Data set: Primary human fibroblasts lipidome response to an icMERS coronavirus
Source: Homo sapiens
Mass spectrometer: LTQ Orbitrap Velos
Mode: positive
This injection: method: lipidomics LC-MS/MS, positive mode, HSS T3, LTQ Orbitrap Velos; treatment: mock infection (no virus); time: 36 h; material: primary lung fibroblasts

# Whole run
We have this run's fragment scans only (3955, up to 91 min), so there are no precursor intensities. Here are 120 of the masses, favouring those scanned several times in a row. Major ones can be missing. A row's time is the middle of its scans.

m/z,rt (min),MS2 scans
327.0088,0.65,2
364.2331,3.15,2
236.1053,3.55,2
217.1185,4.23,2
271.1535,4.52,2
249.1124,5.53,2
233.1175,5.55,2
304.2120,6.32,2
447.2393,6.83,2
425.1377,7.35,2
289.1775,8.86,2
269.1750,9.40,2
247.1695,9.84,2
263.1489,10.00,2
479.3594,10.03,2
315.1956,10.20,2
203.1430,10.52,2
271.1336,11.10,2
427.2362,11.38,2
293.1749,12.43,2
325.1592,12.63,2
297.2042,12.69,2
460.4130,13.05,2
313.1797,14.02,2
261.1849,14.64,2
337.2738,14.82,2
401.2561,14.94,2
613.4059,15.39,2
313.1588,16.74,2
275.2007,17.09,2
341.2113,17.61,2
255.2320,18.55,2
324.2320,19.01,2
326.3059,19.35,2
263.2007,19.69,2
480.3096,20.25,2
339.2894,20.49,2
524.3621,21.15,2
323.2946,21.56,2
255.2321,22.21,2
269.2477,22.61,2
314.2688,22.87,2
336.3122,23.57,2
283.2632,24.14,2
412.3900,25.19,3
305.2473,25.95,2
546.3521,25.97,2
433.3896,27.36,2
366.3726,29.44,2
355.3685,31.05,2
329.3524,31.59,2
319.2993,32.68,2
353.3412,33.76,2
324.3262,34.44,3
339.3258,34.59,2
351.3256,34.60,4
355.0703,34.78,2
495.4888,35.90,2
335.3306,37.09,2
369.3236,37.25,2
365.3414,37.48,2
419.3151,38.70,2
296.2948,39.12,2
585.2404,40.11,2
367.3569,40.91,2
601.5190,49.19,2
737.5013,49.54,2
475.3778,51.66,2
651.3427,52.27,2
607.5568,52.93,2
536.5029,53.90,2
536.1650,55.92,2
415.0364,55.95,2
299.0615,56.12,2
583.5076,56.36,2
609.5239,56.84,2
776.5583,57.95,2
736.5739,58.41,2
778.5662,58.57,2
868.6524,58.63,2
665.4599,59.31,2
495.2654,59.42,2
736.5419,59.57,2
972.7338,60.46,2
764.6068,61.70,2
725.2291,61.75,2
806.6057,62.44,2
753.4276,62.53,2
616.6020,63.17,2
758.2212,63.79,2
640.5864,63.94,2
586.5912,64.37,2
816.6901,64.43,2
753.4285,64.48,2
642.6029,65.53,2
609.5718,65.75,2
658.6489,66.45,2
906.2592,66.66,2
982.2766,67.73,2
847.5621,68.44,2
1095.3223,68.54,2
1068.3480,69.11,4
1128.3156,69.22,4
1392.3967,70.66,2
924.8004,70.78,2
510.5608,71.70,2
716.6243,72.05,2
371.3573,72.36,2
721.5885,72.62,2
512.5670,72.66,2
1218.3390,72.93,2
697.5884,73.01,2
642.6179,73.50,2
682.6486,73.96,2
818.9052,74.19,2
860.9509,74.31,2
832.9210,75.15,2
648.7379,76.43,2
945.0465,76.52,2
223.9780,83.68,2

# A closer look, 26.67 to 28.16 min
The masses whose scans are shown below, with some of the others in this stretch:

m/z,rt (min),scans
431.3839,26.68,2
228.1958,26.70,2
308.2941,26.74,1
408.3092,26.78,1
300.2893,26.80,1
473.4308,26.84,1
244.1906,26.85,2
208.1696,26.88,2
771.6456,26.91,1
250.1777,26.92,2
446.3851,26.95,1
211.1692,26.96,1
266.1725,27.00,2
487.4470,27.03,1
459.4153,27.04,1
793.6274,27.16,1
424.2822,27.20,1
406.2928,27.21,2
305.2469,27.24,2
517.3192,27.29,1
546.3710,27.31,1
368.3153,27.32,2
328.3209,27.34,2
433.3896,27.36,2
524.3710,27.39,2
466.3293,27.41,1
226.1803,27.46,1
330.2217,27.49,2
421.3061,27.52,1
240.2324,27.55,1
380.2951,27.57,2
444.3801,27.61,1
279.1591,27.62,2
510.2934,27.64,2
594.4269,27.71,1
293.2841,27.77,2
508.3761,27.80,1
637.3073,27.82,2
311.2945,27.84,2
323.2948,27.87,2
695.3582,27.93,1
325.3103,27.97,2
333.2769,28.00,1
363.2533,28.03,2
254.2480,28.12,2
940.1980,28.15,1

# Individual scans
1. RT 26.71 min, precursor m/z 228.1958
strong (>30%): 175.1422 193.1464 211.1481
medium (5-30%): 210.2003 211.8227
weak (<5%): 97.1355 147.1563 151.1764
Ion formula C13H26NO2+; adduct and structure open. A better scan would help confirm this. Some main peaks are unassigned, so the spectrum may be mixed.

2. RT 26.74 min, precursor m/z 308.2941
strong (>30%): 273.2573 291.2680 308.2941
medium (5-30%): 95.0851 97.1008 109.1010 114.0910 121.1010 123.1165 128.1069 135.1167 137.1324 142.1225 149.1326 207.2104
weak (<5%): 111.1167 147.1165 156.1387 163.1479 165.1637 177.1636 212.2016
Assigned ions: 291.2680 C20H35O+, 273.2573 C20H33+, 123.1165 C9H15+, 109.1010 C8H13+, 97.1008 C7H13+, 95.0851 C7H11+. Ion formula C20H38NO+; adduct and structure open.

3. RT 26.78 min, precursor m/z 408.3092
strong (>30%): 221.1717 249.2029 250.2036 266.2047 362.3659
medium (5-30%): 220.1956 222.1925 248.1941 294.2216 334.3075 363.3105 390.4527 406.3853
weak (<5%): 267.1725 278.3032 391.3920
Ion formula probably C24H42NO4+. A better scan would help confirm this. Some main peaks are unassigned, so the spectrum may be mixed.

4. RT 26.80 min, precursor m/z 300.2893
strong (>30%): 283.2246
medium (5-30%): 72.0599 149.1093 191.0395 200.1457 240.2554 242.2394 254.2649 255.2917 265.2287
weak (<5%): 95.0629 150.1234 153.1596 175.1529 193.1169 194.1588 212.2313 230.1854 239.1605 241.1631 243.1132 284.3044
Ion formula probably C18H38NO2+. Some main peaks are unassigned, so the spectrum may be mixed.

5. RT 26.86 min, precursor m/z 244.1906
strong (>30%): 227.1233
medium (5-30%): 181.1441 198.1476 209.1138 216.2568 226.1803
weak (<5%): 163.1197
Ion formula probably C13H26NO3+. Some main peaks are unassigned, so the spectrum may be mixed.

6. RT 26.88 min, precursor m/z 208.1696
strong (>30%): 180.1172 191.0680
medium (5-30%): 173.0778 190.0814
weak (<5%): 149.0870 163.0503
Ion formula probably C13H22NO+. Some main peaks are unassigned, so the spectrum may be mixed.

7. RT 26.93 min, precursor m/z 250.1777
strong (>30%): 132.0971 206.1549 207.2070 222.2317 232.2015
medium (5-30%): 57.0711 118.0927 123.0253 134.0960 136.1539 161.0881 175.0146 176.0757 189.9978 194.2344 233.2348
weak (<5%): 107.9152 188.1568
Ion formula C13H25NNaO2+; adduct and structure open. Another ion of the same compound would help confirm this. Some main peaks are unassigned, so the spectrum may be mixed.

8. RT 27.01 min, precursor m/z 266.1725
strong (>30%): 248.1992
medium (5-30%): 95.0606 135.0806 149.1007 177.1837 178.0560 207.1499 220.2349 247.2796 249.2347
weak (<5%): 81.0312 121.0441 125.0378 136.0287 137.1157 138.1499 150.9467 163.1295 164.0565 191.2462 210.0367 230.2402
Ion formula C13H25NNaO3+; adduct and structure open. Another ion of the same compound would help confirm this. Some main peaks are unassigned, so the spectrum may be mixed.

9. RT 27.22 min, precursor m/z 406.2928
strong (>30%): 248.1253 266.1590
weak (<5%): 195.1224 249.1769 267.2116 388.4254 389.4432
Ion formula C22H41NNaO4+; adduct and structure open. A better scan would help confirm this. Some main peaks are unassigned, so the spectrum may be mixed.

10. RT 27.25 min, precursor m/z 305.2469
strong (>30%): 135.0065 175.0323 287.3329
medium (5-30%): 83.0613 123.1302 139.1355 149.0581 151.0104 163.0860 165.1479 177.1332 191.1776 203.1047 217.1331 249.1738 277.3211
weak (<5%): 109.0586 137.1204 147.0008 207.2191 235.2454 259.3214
Ion formula C20H33O2+; adduct and structure open. A better scan would help confirm this. Some main peaks are unassigned, so the spectrum may be mixed.

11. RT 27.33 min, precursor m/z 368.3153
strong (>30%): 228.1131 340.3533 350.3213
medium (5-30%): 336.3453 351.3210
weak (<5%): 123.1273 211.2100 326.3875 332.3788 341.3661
Ion formula C22H42NO3+; adduct and structure open. A better scan would help confirm this. Some main peaks are unassigned, so the spectrum may be mixed.

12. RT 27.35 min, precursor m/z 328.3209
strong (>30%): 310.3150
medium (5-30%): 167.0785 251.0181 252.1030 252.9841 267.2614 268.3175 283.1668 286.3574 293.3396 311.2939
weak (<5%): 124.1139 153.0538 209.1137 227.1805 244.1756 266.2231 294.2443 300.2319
Ion formula C20H42NO2+; adduct and structure open.

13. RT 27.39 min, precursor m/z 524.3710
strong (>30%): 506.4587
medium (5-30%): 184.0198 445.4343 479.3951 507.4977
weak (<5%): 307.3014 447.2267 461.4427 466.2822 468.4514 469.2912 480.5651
Ion formula C26H55NO7P+; adduct and structure open. A better scan would help confirm this. Some main peaks are unassigned, so the spectrum may be mixed.

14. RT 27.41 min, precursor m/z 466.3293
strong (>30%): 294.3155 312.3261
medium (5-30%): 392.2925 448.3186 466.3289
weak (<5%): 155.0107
Peaks explained: 448.3186 C23H47NO5P+, 312.3261 C20H42NO+, 294.3155 C20H40N+. Likely formula C23H48NO6P ([M+H]+, ion C23H49NO6P+). Likely class: Glycerophospholipids.

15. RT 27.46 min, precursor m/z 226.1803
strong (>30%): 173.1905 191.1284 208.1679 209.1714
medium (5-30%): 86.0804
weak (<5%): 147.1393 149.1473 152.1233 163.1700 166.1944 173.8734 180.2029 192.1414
Ion formula probably C13H24NO2+. Some main peaks are unassigned, so the spectrum may be mixed.

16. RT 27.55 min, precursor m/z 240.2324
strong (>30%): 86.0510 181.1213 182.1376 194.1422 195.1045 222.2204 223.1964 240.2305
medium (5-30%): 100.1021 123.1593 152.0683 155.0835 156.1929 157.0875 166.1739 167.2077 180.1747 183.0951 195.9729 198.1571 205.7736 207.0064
Likely formula C15H29NO ([M+H]+, ion C15H30NO+). Some main peaks are unassigned, so the spectrum may be mixed.

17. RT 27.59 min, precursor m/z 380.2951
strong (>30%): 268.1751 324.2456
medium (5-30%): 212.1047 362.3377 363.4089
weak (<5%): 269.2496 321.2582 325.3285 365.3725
Ion formula C26H38NO+; adduct and structure open. A better scan would help confirm this.

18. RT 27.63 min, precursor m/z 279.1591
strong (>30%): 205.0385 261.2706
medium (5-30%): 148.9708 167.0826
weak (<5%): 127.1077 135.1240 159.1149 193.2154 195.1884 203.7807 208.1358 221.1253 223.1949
Ion formula C16H23O4+; adduct and structure open. A better scan would help confirm this. Some main peaks are unassigned, so the spectrum may be mixed.

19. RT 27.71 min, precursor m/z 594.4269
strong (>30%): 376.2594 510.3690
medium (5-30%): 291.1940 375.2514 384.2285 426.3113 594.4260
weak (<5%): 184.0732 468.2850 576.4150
Tentative formulas, best first: C36H56N3O4+ 0.49.

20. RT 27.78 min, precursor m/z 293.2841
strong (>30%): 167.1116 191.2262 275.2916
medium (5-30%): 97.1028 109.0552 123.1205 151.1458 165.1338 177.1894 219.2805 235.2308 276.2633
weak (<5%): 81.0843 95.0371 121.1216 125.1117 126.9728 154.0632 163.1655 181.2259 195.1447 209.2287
Ion formula C20H37O+; adduct and structure open. A better scan would help confirm this. Some main peaks are unassigned, so the spectrum may be mixed.

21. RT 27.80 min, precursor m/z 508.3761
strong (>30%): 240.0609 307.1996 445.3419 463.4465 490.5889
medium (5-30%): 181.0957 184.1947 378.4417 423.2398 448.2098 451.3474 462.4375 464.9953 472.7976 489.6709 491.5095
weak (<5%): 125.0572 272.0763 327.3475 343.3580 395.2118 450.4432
Ion formula probably C26H55NO6P+.

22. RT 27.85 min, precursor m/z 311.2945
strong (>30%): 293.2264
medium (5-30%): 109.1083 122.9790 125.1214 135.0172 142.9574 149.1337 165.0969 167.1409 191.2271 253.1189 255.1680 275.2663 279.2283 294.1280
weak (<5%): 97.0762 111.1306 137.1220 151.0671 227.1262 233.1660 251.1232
Ion formula probably C20H39O2+. A better scan would help confirm this. Some main peaks are unassigned, so the spectrum may be mixed.

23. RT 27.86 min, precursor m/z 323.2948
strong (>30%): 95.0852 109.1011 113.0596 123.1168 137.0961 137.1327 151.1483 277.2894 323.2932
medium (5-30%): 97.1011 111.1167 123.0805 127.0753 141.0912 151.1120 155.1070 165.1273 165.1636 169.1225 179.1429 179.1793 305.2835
Assigned product ions: 123.1168 C9H15+, 113.0596 C6H9O2+. Likely formula C21H38O2 ([M+H]+, ion C21H39O2+).
Possible structures for C21H38O2 [M+H]+ (probability):
3-Hexadecyl-5-methylfuran-2(5H)-one, CCCCCCCCCCCCCCCCC1=CC(C)OC1=O 0.16
none of these 0.84

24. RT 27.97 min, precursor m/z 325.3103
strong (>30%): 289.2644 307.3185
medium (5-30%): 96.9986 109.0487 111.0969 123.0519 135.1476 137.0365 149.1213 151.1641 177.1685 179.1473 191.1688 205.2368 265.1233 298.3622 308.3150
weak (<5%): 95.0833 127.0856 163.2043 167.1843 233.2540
Ion formula C21H41O2+; adduct and structure open. A better scan would help confirm this. Some main peaks are unassigned, so the spectrum may be mixed.

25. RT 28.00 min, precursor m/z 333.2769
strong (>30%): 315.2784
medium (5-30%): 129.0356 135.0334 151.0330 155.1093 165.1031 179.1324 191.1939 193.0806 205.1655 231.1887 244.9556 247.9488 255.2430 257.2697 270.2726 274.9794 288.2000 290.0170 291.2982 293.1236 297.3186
Ion formula probably C20H38NaO2+. Another ion of the same compound would help confirm this. Some main peaks are unassigned, so the spectrum may be mixed.

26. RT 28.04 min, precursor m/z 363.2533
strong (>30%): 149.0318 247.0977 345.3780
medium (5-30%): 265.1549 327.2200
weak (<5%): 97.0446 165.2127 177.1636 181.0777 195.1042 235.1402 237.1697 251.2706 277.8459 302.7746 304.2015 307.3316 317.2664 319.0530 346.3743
Ion formula probably C22H35O4+. A better scan would help confirm this. Some main peaks are unassigned, so the spectrum may be mixed.

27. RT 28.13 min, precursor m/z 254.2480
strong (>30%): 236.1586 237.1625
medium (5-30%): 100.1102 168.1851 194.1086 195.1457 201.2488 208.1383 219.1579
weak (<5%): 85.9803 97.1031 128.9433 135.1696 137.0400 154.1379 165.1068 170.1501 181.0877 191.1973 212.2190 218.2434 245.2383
Ion formula C16H32NO+; adduct and structure open. A better scan would help confirm this. Some main peaks are unassigned, so the spectrum may be mixed.

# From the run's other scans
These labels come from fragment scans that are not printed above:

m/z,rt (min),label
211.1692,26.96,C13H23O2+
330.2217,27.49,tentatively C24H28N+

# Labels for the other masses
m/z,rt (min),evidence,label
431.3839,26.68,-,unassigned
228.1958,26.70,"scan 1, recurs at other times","probably C13H26NO2+ (the spectrum may be mixed) (perhaps background, or a peak's tail)"
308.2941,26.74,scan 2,C20H38NO+
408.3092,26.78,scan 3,tentatively C24H42NO4+ (the spectrum may be mixed)
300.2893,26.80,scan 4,tentatively C18H38NO2+ (the spectrum may be mixed)
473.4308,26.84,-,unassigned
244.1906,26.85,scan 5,tentatively C13H26NO3+ (the spectrum may be mixed)
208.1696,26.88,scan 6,tentatively C13H22NO+ (the spectrum may be mixed)
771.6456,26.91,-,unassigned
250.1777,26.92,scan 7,probably C13H25NNaO2+ (the spectrum may be mixed)
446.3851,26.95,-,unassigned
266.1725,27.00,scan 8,probably C13H25NNaO3+ (the spectrum may be mixed)
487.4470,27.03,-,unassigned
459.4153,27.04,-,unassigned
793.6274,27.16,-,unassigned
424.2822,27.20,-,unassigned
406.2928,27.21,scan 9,probably C22H41NNaO4+ (the spectrum may be mixed)
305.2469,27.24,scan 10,probably C20H33O2+ (the spectrum may be mixed)
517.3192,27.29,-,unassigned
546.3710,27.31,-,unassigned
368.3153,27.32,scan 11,probably C22H42NO3+ (the spectrum may be mixed)
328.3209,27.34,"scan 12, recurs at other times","probably C20H42NO2+ (perhaps background, or a peak's tail)"
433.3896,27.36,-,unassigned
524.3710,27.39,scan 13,probably C26H55NO7P+ (the spectrum may be mixed)
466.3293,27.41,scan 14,probably C23H48NO6P [M+H]+
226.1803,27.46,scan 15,tentatively C13H24NO2+ (the spectrum may be mixed)
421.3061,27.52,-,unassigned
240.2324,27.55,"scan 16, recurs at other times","probably C15H29NO [M+H]+ (the spectrum may be mixed) (perhaps background, or a peak's tail)"
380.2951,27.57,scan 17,probably C26H38NO+
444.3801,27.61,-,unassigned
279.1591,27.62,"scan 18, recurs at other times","probably C16H23O4+ (the spectrum may be mixed) (perhaps background, or a peak's tail)"
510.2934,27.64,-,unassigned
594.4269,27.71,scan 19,unassigned
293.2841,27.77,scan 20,probably C20H37O+ (the spectrum may be mixed)
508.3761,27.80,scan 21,tentatively C26H55NO6P+
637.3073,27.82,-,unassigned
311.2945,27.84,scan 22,tentatively C20H39O2+ (the spectrum may be mixed)
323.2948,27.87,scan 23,probably C21H38O2 [M+H]+
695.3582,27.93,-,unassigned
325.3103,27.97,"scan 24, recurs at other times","probably C21H41O2+ (the spectrum may be mixed) (perhaps background, or a peak's tail)"
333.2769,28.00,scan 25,tentatively C20H38NaO2+ (the spectrum may be mixed)
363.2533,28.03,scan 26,tentatively C22H35O4+ (the spectrum may be mixed)
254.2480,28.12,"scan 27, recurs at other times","probably C16H32NO+ (the spectrum may be mixed) (perhaps background, or a peak's tail)"
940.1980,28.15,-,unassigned